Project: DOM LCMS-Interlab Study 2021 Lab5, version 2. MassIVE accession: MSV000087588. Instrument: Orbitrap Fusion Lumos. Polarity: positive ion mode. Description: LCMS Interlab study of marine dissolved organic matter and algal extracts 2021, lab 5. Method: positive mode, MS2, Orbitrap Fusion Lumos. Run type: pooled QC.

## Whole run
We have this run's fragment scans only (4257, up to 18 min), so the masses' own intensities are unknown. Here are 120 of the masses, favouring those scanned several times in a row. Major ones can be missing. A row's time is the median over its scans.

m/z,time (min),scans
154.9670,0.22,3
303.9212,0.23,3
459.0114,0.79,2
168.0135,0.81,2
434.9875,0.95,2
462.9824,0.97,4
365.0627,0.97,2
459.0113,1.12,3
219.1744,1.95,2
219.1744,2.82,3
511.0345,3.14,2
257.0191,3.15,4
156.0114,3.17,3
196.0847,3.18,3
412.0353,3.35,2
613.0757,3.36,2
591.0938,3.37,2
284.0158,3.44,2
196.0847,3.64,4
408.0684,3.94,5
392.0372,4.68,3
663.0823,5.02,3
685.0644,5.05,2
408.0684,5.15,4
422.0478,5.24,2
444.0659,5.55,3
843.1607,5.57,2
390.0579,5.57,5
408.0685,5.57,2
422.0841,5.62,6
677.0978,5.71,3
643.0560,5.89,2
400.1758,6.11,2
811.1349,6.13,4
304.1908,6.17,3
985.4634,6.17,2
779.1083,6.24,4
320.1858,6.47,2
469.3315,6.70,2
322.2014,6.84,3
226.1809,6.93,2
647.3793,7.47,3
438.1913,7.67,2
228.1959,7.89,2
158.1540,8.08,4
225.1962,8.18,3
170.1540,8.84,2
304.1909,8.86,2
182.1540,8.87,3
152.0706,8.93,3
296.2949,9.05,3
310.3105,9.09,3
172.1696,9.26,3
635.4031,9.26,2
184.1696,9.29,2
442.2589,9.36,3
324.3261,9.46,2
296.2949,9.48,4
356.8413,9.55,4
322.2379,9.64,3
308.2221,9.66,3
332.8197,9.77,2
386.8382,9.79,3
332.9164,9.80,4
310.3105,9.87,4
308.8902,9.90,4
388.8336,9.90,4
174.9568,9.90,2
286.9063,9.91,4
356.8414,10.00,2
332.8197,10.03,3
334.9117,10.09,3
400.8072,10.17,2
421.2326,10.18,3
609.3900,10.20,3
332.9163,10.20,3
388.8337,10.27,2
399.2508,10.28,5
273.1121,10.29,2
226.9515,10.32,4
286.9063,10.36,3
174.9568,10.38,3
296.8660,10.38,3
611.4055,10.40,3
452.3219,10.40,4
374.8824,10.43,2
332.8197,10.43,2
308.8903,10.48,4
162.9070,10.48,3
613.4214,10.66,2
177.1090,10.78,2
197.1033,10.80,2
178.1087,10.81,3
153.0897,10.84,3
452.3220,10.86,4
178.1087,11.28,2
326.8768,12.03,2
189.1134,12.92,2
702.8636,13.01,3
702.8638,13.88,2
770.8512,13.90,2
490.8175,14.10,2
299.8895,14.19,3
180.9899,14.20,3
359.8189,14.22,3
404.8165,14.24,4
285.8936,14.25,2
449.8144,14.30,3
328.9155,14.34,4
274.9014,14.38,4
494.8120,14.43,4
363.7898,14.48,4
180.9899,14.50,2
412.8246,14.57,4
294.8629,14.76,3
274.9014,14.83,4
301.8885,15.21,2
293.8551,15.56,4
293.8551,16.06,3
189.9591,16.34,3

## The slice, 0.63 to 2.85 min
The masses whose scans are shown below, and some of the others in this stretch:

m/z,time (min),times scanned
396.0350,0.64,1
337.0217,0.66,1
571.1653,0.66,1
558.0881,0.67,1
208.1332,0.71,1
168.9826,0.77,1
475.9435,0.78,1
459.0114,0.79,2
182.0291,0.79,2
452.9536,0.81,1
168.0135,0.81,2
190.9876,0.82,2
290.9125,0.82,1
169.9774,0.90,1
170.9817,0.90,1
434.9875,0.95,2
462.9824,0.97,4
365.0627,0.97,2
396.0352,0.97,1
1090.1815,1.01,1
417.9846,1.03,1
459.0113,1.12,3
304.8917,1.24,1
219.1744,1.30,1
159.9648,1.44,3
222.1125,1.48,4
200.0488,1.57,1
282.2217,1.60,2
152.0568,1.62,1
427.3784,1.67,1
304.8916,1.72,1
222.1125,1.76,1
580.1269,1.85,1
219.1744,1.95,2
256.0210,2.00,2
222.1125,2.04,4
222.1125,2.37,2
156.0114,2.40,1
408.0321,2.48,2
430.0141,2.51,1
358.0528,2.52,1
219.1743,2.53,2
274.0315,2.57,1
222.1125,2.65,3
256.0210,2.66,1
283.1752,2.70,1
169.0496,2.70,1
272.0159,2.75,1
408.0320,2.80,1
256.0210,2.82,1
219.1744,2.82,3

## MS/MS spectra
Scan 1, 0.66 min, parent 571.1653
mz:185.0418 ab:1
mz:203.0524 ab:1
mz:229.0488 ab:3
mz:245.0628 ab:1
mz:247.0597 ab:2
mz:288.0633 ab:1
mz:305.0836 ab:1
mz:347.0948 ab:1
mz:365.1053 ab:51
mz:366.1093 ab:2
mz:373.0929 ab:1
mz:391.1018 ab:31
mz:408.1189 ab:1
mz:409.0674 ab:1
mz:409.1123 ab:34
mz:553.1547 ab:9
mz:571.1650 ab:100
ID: Best formula C28H20F2N8O4 as [M+H]+; not identified further.
Peak assignments: 553.1547 C28H19F2N8O3+ (loss of H2O); 571.1650 precursor

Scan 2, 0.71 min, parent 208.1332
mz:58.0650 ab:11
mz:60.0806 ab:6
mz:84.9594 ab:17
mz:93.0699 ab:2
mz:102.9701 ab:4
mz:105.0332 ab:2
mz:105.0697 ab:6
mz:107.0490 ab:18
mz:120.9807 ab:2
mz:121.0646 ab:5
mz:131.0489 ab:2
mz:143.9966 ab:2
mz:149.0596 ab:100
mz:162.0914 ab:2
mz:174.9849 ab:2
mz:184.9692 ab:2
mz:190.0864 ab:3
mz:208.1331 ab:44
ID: The ion is C12H18NO2+. Estimated probability 1.00.
Peak assignments: 58.0650 C3H8N+ (loss of C9H10O2); 60.0806 C3H10N+ (loss of C9H8O2); 105.0697 C8H9+ (loss of C4H9NO2); 107.0490 C7H7O+ (loss of C5H11NO); 121.0646 C8H9O+ (loss of C4H9NO); 149.0596 C9H9O2+ (loss of C3H9N); 208.1331 precursor

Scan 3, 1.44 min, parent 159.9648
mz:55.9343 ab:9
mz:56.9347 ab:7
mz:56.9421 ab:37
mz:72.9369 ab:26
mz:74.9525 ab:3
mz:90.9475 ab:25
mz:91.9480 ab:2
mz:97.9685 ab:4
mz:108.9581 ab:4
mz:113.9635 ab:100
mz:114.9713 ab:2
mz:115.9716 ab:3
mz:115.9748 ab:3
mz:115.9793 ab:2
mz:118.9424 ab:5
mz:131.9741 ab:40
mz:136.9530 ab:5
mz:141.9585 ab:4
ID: Likely inorganic or metal-containing ion. Estimated probability 0.80.

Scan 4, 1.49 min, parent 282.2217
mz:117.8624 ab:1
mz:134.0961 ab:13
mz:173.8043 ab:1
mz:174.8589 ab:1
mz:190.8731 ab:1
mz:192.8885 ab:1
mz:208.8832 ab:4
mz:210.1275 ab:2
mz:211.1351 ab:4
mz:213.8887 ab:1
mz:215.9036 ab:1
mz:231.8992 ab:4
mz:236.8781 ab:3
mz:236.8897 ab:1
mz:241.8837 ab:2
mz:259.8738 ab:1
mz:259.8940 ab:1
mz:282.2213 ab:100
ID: Likely formula C20H27N ([M+H]+, ion C20H28N+). Estimated probability 0.91.
Peak assignments: 134.0961 C9H12N+ (loss of C11H16); 210.1275 C15H16N+ (loss of C5H12); 211.1351 C15H17N+•; 282.2213 precursor

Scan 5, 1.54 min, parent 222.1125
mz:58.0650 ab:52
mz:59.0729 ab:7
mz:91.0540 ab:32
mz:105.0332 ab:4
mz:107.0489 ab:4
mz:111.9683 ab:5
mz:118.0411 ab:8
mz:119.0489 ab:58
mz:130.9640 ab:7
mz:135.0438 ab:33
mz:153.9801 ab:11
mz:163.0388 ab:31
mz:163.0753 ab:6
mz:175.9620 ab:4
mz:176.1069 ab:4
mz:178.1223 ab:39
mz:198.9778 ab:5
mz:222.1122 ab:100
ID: The ion is C12H16NO3+. Estimated probability 1.00.
Peak assignments: 58.0650 C3H8N+ (loss of C9H8O3); 91.0540 C7H7+ (loss of C5H9NO3); 105.0332 C7H5O+ (loss of C5H11NO2); 107.0489 C7H7O+ (loss of C5H9NO2); 118.0411 C8H6O+•; 119.0489 C8H7O+ (loss of C4H9NO2); 135.0438 C8H7O2+ (loss of C4H9NO); 163.0388 C9H7O3+ (loss of C3H9N); 163.0753 C10H11O2+ (loss of C2H5NO); 176.1069 C11H14NO+ (loss of CH2O2); 178.1223 C11H16NO+ (loss of CO2); 222.1122 precursor

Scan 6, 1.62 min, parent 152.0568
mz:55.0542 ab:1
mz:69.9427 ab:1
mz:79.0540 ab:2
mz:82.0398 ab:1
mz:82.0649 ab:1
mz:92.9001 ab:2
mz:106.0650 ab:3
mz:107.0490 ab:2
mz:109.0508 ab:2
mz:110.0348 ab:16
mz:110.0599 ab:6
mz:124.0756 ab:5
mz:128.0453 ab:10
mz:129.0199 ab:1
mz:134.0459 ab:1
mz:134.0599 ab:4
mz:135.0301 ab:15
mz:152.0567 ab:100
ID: The ion is C5H6N5O+. Estimated probability 1.00.
Peak assignments: 82.0398 C3H4N3+ (loss of C2H2N2O); 109.0508 C4H5N4+ (loss of HNCO); 110.0348 C4H4N3O+ (loss of CH2N2); 134.0459 C5H4N5+ (loss of H2O); 135.0301 C5H3N4O+ (loss of NH3); 152.0567 precursor

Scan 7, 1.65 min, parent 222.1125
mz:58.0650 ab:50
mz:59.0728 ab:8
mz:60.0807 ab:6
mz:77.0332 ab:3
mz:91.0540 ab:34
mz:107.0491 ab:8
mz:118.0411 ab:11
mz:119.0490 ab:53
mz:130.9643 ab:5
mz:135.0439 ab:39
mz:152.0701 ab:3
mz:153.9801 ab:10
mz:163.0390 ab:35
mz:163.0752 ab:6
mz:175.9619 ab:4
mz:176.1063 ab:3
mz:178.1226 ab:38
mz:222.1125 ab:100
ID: The ion is C12H16NO3+. Estimated probability 1.00.
Peak assignments: 58.0650 C3H8N+ (loss of C9H8O3); 60.0807 C3H10N+ (loss of C9H6O3); 91.0540 C7H7+ (loss of C5H9NO3); 107.0491 C7H7O+ (loss of C5H9NO2); 118.0411 C8H6O+•; 119.0490 C8H7O+ (loss of C4H9NO2); 135.0439 C8H7O2+ (loss of C4H9NO); 152.0701 C8H10NO2+ (loss of C4H6O); 163.0390 C9H7O3+ (loss of C3H9N); 163.0752 C10H11O2+ (loss of C2H5NO); 176.1063 C11H14NO+ (loss of CH2O2); 178.1226 C11H16NO+ (loss of CO2); 222.1125 precursor

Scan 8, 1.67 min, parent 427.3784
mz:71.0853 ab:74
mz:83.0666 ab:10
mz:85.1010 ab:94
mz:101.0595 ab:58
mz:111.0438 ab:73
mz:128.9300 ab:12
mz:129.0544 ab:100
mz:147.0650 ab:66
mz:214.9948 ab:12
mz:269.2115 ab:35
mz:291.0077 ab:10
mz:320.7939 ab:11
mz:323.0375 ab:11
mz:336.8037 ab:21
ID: Likely formula C26H50O4 ([M+H]+, ion C26H51O4+). Estimated probability 0.98. Class: Fatty Acyls.
Peak assignments: 71.0853 C5H11+; 85.1010 C6H13+; 101.0595 C5H9O2+; 111.0438 C6H7O2+; 129.0544 C6H9O3+; 147.0650 C6H11O4+; 269.2115 C16H29O3+ (loss of C10H22O)

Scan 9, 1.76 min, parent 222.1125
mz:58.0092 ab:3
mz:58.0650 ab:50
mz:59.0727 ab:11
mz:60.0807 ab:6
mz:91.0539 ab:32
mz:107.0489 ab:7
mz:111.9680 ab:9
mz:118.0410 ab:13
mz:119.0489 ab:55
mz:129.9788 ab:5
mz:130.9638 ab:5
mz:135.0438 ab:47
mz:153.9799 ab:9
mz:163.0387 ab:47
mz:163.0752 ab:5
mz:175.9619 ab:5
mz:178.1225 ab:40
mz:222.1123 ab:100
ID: The ion is C12H16NO3+. Estimated probability 0.99.
Peak assignments: 58.0650 C3H8N+ (loss of C9H8O3); 60.0807 C3H10N+ (loss of C9H6O3); 91.0539 C7H7+ (loss of C5H9NO3); 107.0489 C7H7O+ (loss of C5H9NO2); 118.0410 C8H6O+•; 119.0489 C8H7O+ (loss of C4H9NO2); 135.0438 C8H7O2+ (loss of C4H9NO); 163.0387 C9H7O3+ (loss of C3H9N); 163.0752 C10H11O2+ (loss of C2H5NO); 178.1225 C11H16NO+ (loss of CO2); 222.1123 precursor

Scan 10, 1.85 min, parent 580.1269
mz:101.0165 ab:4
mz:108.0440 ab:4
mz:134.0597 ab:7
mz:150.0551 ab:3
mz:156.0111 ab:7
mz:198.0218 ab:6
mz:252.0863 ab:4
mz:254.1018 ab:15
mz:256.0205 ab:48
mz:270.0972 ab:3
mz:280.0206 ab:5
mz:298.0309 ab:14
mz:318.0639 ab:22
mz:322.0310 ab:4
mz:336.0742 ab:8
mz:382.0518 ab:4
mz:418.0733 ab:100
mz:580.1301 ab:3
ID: Mass differences fit C6H10O5 to 418.0733, C12H20O10 to 256.0205. Ranked ion formulas (unconfirmed): C21H30N3O12S2+, score 0.85. Top candidate: [M+H]+ of C21H29N3O12S2. Assuming C21H30N3O12S2+: fragment formulas: 336.0742 C12H18NO8S+, 318.0639 C12H16NO7S+, 198.0218 C8H8NO3S+, 156.0111 C6H6NO2S+, 134.0597 C8H8NO+, 108.0440 C6H6NO+.

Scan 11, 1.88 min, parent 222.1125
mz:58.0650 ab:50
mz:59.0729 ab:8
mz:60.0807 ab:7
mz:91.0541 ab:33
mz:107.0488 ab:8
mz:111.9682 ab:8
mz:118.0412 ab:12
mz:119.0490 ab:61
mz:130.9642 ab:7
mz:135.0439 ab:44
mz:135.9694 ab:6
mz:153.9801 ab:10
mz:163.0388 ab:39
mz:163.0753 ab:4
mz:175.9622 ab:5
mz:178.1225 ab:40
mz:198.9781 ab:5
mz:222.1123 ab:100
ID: The ion is C12H16NO3+. Estimated probability 1.00.
Peak assignments: 58.0650 C3H8N+ (loss of C9H8O3); 60.0807 C3H10N+ (loss of C9H6O3); 91.0541 C7H7+ (loss of C5H9NO3); 107.0488 C7H7O+ (loss of C5H9NO2); 118.0412 C8H6O+•; 119.0490 C8H7O+ (loss of C4H9NO2); 135.0439 C8H7O2+ (loss of C4H9NO); 163.0388 C9H7O3+ (loss of C3H9N); 163.0753 C10H11O2+ (loss of C2H5NO); 178.1225 C11H16NO+ (loss of CO2); 222.1123 precursor

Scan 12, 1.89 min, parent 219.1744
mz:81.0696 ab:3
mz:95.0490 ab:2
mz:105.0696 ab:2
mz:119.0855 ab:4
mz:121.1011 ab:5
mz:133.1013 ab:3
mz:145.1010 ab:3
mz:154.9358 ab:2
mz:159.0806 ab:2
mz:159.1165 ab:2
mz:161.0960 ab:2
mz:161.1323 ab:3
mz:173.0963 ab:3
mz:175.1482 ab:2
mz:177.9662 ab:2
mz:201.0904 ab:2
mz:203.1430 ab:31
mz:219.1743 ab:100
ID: The ion is C15H23O+. Estimated probability 1.00. Class: Benzene and substituted derivatives.
Peak assignments: 81.0696 C6H9+ (loss of C9H14O); 95.0490 C6H7O+ (loss of C9H16); 105.0696 C8H9+ (loss of C7H14O); 119.0855 C9H11+ (loss of C6H12O); 121.1011 C9H13+ (loss of C6H10O); 133.1013 C10H13+ (loss of C5H10O); 145.1010 C11H13+ (loss of C4H10O); 159.1165 C12H15+ (loss of C3H8O); 161.0960 C11H13O+ (loss of C4H10); 161.1323 C12H17+ (loss of C3H6O); 175.1482 C13H19+ (loss of C2H4O); 203.1430 C14H19O+ (loss of CH4); 219.1743 precursor

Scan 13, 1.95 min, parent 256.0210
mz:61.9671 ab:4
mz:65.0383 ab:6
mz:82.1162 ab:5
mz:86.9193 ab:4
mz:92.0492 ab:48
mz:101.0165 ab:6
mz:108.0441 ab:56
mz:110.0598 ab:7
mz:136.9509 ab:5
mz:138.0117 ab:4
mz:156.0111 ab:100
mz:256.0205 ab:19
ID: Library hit: Sulfathiazole; C9H9N3O2S2; [M+H]+; Nc1ccc(S(=O)(=O)Nc2nccs2)cc1. Isomers are not excluded. (Benzenoids > Benzene and substituted derivatives).
Peak assignments: 65.0383 C5H5+ (loss of C4H5N3O2S2); 92.0492 C6H6N+ (*c1ccc(N)cc1); 101.0165 C3H5N2S+ (loss of C6H5NO2S); 108.0441 C6H6NO+ (loss of C3H4N2OS2); 110.0598 C6H8NO+ (loss of C3H2N2OS2); 156.0111 C6H6NO2S+ (*S(=O)(=O)c1ccc(N)cc1); 256.0205 precursor

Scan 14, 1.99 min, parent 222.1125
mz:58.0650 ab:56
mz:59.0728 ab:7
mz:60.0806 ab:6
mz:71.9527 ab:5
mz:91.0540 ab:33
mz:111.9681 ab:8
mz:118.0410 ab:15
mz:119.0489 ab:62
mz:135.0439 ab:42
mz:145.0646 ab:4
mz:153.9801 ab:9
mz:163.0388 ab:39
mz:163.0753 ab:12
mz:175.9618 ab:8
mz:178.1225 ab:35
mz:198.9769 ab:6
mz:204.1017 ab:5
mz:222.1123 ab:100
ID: The ion is C12H16NO3+. Estimated probability 0.99.
Peak assignments: 58.0650 C3H8N+ (loss of C9H8O3); 60.0806 C3H10N+ (loss of C9H6O3); 91.0540 C7H7+ (loss of C5H9NO3); 118.0410 C8H6O+•; 119.0489 C8H7O+ (loss of C4H9NO2); 135.0439 C8H7O2+ (loss of C4H9NO); 145.0646 C10H9O+ (loss of C2H7NO2); 163.0388 C9H7O3+ (loss of C3H9N); 163.0753 C10H11O2+ (loss of C2H5NO); 178.1225 C11H16NO+ (loss of CO2); 204.1017 C12H14NO2+ (loss of H2O); 222.1123 precursor

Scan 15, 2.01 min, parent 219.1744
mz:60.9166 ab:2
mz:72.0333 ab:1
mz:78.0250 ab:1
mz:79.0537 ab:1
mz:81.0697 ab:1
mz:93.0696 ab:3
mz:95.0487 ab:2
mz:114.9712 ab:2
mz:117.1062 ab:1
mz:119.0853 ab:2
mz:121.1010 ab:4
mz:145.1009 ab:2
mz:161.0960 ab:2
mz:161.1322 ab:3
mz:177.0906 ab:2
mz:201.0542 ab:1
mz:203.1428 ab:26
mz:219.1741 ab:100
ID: The ion is C15H23O+. Estimated probability 1.00.
Peak assignments: 79.0537 C6H7+ (loss of C9H16O); 81.0697 C6H9+ (loss of C9H14O); 93.0696 C7H9+ (loss of C8H14O); 95.0487 C6H7O+ (loss of C9H16); 119.0853 C9H11+ (loss of C6H12O); 121.1010 C9H13+ (loss of C6H10O); 145.1009 C11H13+ (loss of C4H10O); 161.0960 C11H13O+ (loss of C4H10); 161.1322 C12H17+ (loss of C3H6O); 203.1428 C14H19O+ (loss of CH4); 219.1741 precursor

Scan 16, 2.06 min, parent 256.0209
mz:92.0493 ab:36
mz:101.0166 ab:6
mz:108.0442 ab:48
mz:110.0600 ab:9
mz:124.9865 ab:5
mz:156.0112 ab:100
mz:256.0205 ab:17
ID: Sulfathiazole, Nc1ccc(S(=O)(=O)Nc2nccs2)cc1; C9H9N3O2S2, [M+H]+. No standard was run. Estimated probability 0.97. Class: Benzene and substituted derivatives.
Possible structures for C9H9N3O2S2 [M+H]+ (probability): 97% Sulfathiazole, Nc1ccc(S(=O)(=O)Nc2nccs2)cc1; 3% none of these
Peak assignments: 92.0493 C6H6N+ (*c1ccc(N)cc1); 101.0166 C3H5N2S+ (loss of C6H5NO2S); 108.0442 C6H6NO+ (loss of C3H4N2OS2); 110.0600 C6H8NO+ (loss of C3H2N2OS2); 156.0112 C6H6NO2S+ (*S(=O)(=O)c1ccc(N)cc1); 256.0205 precursor

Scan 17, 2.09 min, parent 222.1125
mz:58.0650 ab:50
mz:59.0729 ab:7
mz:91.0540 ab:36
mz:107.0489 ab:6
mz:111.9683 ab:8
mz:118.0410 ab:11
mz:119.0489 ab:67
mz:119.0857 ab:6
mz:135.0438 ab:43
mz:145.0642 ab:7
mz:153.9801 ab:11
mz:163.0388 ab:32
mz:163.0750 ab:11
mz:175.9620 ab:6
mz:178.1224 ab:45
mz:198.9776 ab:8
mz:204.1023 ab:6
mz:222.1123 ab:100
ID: The ion is C12H16NO3+. Estimated probability 1.00.
Peak assignments: 58.0650 C3H8N+ (loss of C9H8O3); 91.0540 C7H7+ (loss of C5H9NO3); 107.0489 C7H7O+ (loss of C5H9NO2); 118.0410 C8H6O+•; 119.0489 C8H7O+ (loss of C4H9NO2); 119.0857 C9H11+ (loss of C3H5NO3); 135.0438 C8H7O2+ (loss of C4H9NO); 145.0642 C10H9O+ (loss of C2H7NO2); 163.0388 C9H7O3+ (loss of C3H9N); 163.0750 C10H11O2+ (loss of C2H5NO); 178.1224 C11H16NO+ (loss of CO2); 204.1023 C12H14NO2+ (loss of H2O); 222.1123 precursor

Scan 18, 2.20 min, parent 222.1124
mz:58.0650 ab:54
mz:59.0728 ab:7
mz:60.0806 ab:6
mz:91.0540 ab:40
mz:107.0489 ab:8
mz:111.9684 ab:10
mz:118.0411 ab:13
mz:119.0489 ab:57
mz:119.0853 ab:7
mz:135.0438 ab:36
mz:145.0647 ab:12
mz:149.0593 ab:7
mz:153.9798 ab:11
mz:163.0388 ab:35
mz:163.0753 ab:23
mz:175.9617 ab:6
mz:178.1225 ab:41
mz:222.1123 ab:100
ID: The ion is C12H16NO3+. Estimated probability 1.00.
Peak assignments: 58.0650 C3H8N+ (loss of C9H8O3); 60.0806 C3H10N+ (loss of C9H6O3); 91.0540 C7H7+ (loss of C5H9NO3); 107.0489 C7H7O+ (loss of C5H9NO2); 118.0411 C8H6O+•; 119.0489 C8H7O+ (loss of C4H9NO2); 119.0853 C9H11+ (loss of C3H5NO3); 135.0438 C8H7O2+ (loss of C4H9NO); 145.0647 C10H9O+ (loss of C2H7NO2); 149.0593 C9H9O2+ (loss of C3H7NO); 163.0388 C9H7O3+ (loss of C3H9N); 163.0753 C10H11O2+ (loss of C2H5NO); 178.1225 C11H16NO+ (loss of CO2); 222.1123 precursor

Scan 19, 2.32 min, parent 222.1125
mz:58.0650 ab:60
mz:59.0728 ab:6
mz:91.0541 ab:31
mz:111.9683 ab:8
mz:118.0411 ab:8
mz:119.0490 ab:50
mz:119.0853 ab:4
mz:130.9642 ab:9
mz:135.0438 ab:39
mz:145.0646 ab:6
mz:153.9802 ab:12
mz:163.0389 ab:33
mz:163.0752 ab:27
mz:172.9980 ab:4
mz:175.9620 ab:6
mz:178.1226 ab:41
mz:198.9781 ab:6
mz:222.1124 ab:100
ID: The ion is C12H16NO3+. Estimated probability 1.00.
Peak assignments: 58.0650 C3H8N+ (loss of C9H8O3); 91.0541 C7H7+ (loss of C5H9NO3); 118.0411 C8H6O+•; 119.0490 C8H7O+ (loss of C4H9NO2); 119.0853 C9H11+ (loss of C3H5NO3); 135.0438 C8H7O2+ (loss of C4H9NO); 145.0646 C10H9O+ (loss of C2H7NO2); 163.0389 C9H7O3+ (loss of C3H9N); 163.0752 C10H11O2+ (loss of C2H5NO); 178.1226 C11H16NO+ (loss of CO2); 222.1124 precursor

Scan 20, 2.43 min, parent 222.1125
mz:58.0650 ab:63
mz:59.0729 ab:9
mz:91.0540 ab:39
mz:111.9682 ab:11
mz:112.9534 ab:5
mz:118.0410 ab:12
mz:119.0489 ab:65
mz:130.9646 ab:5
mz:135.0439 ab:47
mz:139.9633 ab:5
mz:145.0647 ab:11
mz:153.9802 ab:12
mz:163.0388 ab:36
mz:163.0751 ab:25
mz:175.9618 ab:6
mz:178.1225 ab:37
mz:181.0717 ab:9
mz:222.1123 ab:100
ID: The ion is C12H16NO3+. Estimated probability 1.00.
Peak assignments: 58.0650 C3H8N+ (loss of C9H8O3); 91.0540 C7H7+ (loss of C5H9NO3); 118.0410 C8H6O+•; 119.0489 C8H7O+ (loss of C4H9NO2); 135.0439 C8H7O2+ (loss of C4H9NO); 145.0647 C10H9O+ (loss of C2H7NO2); 163.0388 C9H7O3+ (loss of C3H9N); 163.0751 C10H11O2+ (loss of C2H5NO); 178.1225 C11H16NO+ (loss of CO2); 222.1123 precursor

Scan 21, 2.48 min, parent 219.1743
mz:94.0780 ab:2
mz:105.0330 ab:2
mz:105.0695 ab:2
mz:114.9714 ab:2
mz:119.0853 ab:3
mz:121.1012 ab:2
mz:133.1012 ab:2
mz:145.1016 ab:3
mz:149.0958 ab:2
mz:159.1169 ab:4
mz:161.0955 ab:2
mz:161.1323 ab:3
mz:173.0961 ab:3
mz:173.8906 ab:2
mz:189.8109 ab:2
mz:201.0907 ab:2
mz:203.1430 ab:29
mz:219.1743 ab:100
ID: The ion is C15H23O+. Estimated probability 1.00. Class: Benzene and substituted derivatives.
Peak assignments: 105.0330 C7H5O+ (loss of C8H18); 105.0695 C8H9+ (loss of C7H14O); 119.0853 C9H11+ (loss of C6H12O); 121.1012 C9H13+ (loss of C6H10O); 133.1012 C10H13+ (loss of C5H10O); 145.1016 C11H13+ (loss of C4H10O); 149.0958 C10H13O+ (loss of C5H10); 159.1169 C12H15+ (loss of C3H8O); 161.0955 C11H13O+ (loss of C4H10); 161.1323 C12H17+ (loss of C3H6O); 203.1430 C14H19O+ (loss of CH4); 219.1743 precursor

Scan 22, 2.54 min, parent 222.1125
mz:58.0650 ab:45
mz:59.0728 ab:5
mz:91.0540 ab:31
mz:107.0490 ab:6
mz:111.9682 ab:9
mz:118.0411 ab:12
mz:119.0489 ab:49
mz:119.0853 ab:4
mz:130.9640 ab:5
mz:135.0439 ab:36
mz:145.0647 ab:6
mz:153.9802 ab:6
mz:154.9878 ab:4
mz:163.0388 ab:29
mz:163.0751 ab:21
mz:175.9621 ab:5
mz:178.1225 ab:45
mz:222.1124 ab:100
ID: The ion is C12H16NO3+. Estimated probability 1.00.
Peak assignments: 58.0650 C3H8N+ (loss of C9H8O3); 91.0540 C7H7+ (loss of C5H9NO3); 107.0490 C7H7O+ (loss of C5H9NO2); 118.0411 C8H6O+•; 119.0489 C8H7O+ (loss of C4H9NO2); 119.0853 C9H11+ (loss of C3H5NO3); 135.0439 C8H7O2+ (loss of C4H9NO); 145.0647 C10H9O+ (loss of C2H7NO2); 163.0388 C9H7O3+ (loss of C3H9N); 163.0751 C10H11O2+ (loss of C2H5NO); 178.1225 C11H16NO+ (loss of CO2); 222.1124 precursor

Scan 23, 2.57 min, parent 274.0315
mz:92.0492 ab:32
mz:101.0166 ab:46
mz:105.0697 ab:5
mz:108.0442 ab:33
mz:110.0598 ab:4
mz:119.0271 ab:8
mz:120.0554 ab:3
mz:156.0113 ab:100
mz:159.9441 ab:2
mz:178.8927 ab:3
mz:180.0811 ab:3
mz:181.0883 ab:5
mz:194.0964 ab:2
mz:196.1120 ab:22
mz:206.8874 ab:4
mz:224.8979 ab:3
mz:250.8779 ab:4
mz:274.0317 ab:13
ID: Likely formula C9H11N3O3S2 ([M+H]+, ion C9H12N3O3S2+). Estimated probability 0.95. Class: Benzene and substituted derivatives.
Possible structures for C9H11N3O3S2 [M+H]+ (probability): 12% Nc1ccc(S(=O)(=O)NC2=NC(O)CS2)cc1 (in silico); 4% Nc1ccc(S(=O)(=O)NC2=NCCS2=O)cc1 (in silico); 84% none of these
Peak assignments: 92.0492 C6H6N+ (loss of C3H6N2O3S2); 101.0166 C3H5N2S+ (loss of C6H7NO3S); 105.0697 C8H9+ (loss of CH3N3O3S2); 108.0442 C6H6NO+ (loss of C3H6N2O2S2); 110.0598 C6H8NO+ (loss of C3H4N2O2S2); 119.0271 C3H7N2OS+ (loss of C6H5NO2S); 156.0113 C6H6NO2S+ (loss of C3H6N2OS); 274.0317 precursor

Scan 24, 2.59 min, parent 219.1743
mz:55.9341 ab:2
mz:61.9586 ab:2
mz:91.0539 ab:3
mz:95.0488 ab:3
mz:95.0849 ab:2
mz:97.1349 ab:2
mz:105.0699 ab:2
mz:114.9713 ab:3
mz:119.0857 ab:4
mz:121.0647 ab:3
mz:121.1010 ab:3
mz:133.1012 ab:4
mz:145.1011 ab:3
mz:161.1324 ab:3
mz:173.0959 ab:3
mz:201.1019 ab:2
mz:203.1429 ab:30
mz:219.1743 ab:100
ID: The ion is C15H23O+. Estimated probability 1.00.
Peak assignments: 91.0539 C7H7+ (loss of C8H16O); 95.0488 C6H7O+ (loss of C9H16); 95.0849 C7H11+ (loss of C8H12O); 105.0699 C8H9+ (loss of C7H14O); 119.0857 C9H11+ (loss of C6H12O); 121.0647 C8H9O+ (loss of C7H14); 121.1010 C9H13+ (loss of C6H10O); 133.1012 C10H13+ (loss of C5H10O); 145.1011 C11H13+ (loss of C4H10O); 161.1324 C12H17+ (loss of C3H6O); 203.1429 C14H19O+ (loss of CH4); 219.1743 precursor

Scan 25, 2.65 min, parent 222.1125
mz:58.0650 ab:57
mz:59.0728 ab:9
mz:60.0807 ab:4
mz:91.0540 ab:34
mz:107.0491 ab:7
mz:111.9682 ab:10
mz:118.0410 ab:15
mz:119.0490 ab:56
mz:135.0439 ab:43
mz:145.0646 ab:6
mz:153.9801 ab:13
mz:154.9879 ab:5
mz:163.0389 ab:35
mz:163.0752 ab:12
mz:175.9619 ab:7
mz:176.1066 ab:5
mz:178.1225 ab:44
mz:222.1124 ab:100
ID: The ion is C12H16NO3+. Estimated probability 1.00.
Peak assignments: 58.0650 C3H8N+ (loss of C9H8O3); 60.0807 C3H10N+ (loss of C9H6O3); 91.0540 C7H7+ (loss of C5H9NO3); 107.0491 C7H7O+ (loss of C5H9NO2); 118.0410 C8H6O+•; 119.0490 C8H7O+ (loss of C4H9NO2); 135.0439 C8H7O2+ (loss of C4H9NO); 145.0646 C10H9O+ (loss of C2H7NO2); 163.0389 C9H7O3+ (loss of C3H9N); 163.0752 C10H11O2+ (loss of C2H5NO); 176.1066 C11H14NO+ (loss of CH2O2); 178.1225 C11H16NO+ (loss of CO2); 222.1124 precursor

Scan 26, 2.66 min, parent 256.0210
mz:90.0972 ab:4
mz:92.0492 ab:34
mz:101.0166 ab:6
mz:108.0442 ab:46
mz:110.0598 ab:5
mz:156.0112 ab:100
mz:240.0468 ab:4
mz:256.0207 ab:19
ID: Sulfathiazole, Nc1ccc(S(=O)(=O)Nc2nccs2)cc1; C9H9N3O2S2, [M+H]+. No standard was run. Estimated probability 0.97. Class: Benzene and substituted derivatives.
Possible structures for C9H9N3O2S2 [M+H]+ (probability): 97% Sulfathiazole, Nc1ccc(S(=O)(=O)Nc2nccs2)cc1; 3% none of these
Peak assignments: 92.0492 C6H6N+ (*c1ccc(N)cc1); 101.0166 C3H5N2S+ (loss of C6H5NO2S); 108.0442 C6H6NO+ (loss of C3H4N2OS2); 110.0598 C6H8NO+ (loss of C3H2N2OS2); 156.0112 C6H6NO2S+ (*S(=O)(=O)c1ccc(N)cc1); 256.0207 precursor

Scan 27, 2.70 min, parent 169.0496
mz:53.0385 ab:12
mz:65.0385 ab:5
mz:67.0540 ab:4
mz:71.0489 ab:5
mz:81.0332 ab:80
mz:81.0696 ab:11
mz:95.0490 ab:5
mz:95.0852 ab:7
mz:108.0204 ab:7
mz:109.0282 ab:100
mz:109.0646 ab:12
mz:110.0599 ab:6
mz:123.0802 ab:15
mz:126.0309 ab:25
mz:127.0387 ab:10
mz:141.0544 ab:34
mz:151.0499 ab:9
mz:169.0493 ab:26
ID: Likely formula C8H8O4 ([M+H]+, ion C8H9O4+). Estimated probability 0.92.
Possible structures for C8H8O4 [M+H]+ (probability): 22% 5-Hydroxyvanillin, COc1cc(C=O)cc(O)c1O; 78% none of these
Peak assignments: 53.0385 C4H5+ (loss of C4H4O4); 65.0385 C5H5+ (loss of C3H4O4); 67.0540 C5H7+ (loss of C3H2O4); 71.0489 C4H7O+ (loss of C4H2O3); 81.0332 C5H5O+ (loss of C3H4O3); 81.0696 C6H9+ (loss of C2O4); 95.0490 C6H7O+ (loss of C2H2O3); 109.0282 C6H5O2+ (loss of C2H4O2); 126.0309 C6H6O3+•; 127.0387 C6H7O3+ (loss of C2H2O); 141.0544 C7H9O3+ (loss of CO); 169.0493 precursor

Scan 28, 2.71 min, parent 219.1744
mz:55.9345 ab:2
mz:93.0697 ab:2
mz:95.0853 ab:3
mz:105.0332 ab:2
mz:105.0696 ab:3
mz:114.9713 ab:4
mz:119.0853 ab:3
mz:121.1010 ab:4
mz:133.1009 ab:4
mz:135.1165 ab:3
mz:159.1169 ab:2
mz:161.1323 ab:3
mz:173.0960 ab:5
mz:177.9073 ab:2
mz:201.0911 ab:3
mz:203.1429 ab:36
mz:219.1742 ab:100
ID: The ion is C15H23O+. Estimated probability 1.00. Class: Benzene and substituted derivatives.
Peak assignments: 93.0697 C7H9+ (loss of C8H14O); 95.0853 C7H11+ (loss of C8H12O); 105.0332 C7H5O+ (loss of C8H18); 105.0696 C8H9+ (loss of C7H14O); 119.0853 C9H11+ (loss of C6H12O); 121.1010 C9H13+ (loss of C6H10O); 133.1009 C10H13+ (loss of C5H10O); 135.1165 C10H15+ (loss of C5H8O); 159.1169 C12H15+ (loss of C3H8O); 161.1323 C12H17+ (loss of C3H6O); 203.1429 C14H19O+ (loss of CH4); 219.1742 precursor

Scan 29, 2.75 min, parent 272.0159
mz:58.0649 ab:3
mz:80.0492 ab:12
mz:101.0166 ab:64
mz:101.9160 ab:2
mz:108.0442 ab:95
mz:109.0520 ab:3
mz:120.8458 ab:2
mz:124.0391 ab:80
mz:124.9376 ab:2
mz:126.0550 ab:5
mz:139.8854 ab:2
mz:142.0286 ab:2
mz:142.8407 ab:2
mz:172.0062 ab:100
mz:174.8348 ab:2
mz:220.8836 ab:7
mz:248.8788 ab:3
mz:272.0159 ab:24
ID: Likely formula C9H9N3O3S2 ([M+H]+, ion C9H10N3O3S2+). Estimated probability 1.00. Class: Benzene and substituted derivatives.
Possible structures for C9H9N3O3S2 [M+H]+ (probability): 13% Nc1ccc(S(=O)(=O)Nc2nccs2)cc1O (in silico); 4% 4-(hydroxyamino)-N-(1,3-thiazol-2-yl)benzenesulfonamide, O=S(=O)(Nc1nccs1)c1ccc(NO)cc1; 4% 3-amino-4-hydroxy-N-(1,3-thiazol-2-yl)benzenesulfonamide, Nc1cc(S(=O)(=O)Nc2nccs2)ccc1O; 79% none of these
Peak assignments: 80.0492 C5H6N+ (loss of C4H4N2O3S2); 101.0166 C3H5N2S+ (loss of C6H5NO3S); 108.0442 C6H6NO+ (loss of C3H4N2O2S2); 124.0391 C6H6NO2+ (loss of C3H4N2OS2); 126.0550 C6H8NO2+ (loss of C3H2N2OS2); 172.0062 C6H6NO3S+ (loss of C3H4N2S); 272.0159 precursor

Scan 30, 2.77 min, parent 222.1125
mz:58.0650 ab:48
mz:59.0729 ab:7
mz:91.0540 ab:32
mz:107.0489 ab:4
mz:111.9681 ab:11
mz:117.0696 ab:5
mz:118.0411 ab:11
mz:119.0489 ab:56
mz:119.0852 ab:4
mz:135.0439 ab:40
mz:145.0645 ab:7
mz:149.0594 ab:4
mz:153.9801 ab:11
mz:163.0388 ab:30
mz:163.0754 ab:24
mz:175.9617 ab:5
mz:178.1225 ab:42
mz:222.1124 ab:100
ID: The ion is C12H16NO3+. Estimated probability 1.00.
Peak assignments: 58.0650 C3H8N+ (loss of C9H8O3); 91.0540 C7H7+ (loss of C5H9NO3); 107.0489 C7H7O+ (loss of C5H9NO2); 117.0696 C9H9+ (loss of C3H7NO3); 118.0411 C8H6O+•; 119.0489 C8H7O+ (loss of C4H9NO2); 119.0852 C9H11+ (loss of C3H5NO3); 135.0439 C8H7O2+ (loss of C4H9NO); 145.0645 C10H9O+ (loss of C2H7NO2); 149.0594 C9H9O2+ (loss of C3H7NO); 163.0388 C9H7O3+ (loss of C3H9N); 163.0754 C10H11O2+ (loss of C2H5NO); 178.1225 C11H16NO+ (loss of CO2); 222.1124 precursor

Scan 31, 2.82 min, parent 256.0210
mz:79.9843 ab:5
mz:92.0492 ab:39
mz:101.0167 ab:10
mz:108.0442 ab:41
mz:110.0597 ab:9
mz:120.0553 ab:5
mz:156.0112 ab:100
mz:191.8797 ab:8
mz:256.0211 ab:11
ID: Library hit: Sulfathiazole; C9H9N3O2S2; [M+H]+; Nc1ccc(S(=O)(=O)Nc2nccs2)cc1. (Benzenoids / Benzene and substituted derivatives).
Peak assignments: 92.0492 C6H6N+ (*c1ccc(N)cc1); 101.0167 C3H5N2S+ (loss of C6H5NO2S); 108.0442 C6H6NO+ (loss of C3H4N2OS2); 110.0597 C6H8NO+ (loss of C3H2N2OS2); 120.0553 C6H6N3+ (loss of C3H4O2S2); 156.0112 C6H6NO2S+ (*S(=O)(=O)c1ccc(N)cc1); 256.0211 precursor

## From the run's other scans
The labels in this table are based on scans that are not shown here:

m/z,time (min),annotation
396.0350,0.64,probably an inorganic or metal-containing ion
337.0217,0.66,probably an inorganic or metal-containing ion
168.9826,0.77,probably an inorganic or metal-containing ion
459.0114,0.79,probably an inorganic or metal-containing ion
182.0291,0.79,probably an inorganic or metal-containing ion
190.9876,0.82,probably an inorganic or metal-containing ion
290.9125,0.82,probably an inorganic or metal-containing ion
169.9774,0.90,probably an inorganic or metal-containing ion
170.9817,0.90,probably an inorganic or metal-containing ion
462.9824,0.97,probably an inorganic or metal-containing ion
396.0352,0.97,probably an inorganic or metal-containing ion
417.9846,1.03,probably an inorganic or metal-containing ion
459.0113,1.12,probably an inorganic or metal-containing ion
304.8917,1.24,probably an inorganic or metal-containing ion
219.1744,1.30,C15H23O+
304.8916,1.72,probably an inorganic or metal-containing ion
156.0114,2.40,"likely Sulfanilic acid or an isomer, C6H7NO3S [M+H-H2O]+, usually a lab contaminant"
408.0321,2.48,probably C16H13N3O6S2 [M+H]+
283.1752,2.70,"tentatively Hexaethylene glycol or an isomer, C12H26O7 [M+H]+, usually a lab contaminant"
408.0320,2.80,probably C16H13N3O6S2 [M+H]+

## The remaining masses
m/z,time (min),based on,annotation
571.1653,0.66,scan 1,probably C28H20F2N8O4 [M+H]+
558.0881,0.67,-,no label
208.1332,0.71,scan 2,C12H18NO2+
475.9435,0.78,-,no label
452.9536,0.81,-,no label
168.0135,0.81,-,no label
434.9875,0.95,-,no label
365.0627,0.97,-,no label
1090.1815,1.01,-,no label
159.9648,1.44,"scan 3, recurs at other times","probably an inorganic or metal-containing ion (perhaps background, or a peak's tail)"
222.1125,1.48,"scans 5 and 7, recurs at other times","C12H16NO3+ (perhaps background, or a peak's tail)"
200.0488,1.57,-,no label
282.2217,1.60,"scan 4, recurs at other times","probably C20H27N [M+H]+ (perhaps background, or a peak's tail)"
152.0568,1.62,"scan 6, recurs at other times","C5H6N5O+ (perhaps background, or a peak's tail)"
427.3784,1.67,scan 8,probably C26H50O4 [M+H]+
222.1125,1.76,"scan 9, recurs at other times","C12H16NO3+ (perhaps background, or a peak's tail)"
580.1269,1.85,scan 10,no label
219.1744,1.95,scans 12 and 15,C15H23O+
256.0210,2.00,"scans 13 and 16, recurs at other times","putatively Sulfathiazole, C9H9N3O2S2 [M+H]+, often an added standard (perhaps background, or a peak's tail)"
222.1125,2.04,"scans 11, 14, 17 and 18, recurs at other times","C12H16NO3+ (perhaps background, or a peak's tail)"
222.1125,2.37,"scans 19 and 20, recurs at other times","C12H16NO3+ (perhaps background, or a peak's tail)"
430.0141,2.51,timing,probably [M+Na]+ of the molecule that gives 408.0321 (C16H13N3O6S2)
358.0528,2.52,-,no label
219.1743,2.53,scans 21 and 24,C15H23O+
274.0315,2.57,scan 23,probably C9H11N3O3S2 [M+H]+
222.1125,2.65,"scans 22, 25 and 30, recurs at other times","C12H16NO3+ (perhaps background, or a peak's tail)"
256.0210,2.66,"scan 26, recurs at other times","Sulfathiazole, C9H9N3O2S2 [M+H]+, often an added standard (perhaps background, or a peak's tail)"
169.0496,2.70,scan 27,probably C8H8O4 [M+H]+
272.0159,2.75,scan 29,probably C9H9N3O3S2 [M+H]+
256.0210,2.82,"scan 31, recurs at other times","putatively Sulfathiazole, C9H9N3O2S2 [M+H]+, often an added standard (perhaps background, or a peak's tail)"
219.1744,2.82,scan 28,C15H23O+

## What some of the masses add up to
- At 2.48 min, 2 masses probably come from one molecule, C16H13N3O6S2: 408.0321 [M+H]+ and 430.0141 [M+Na]+.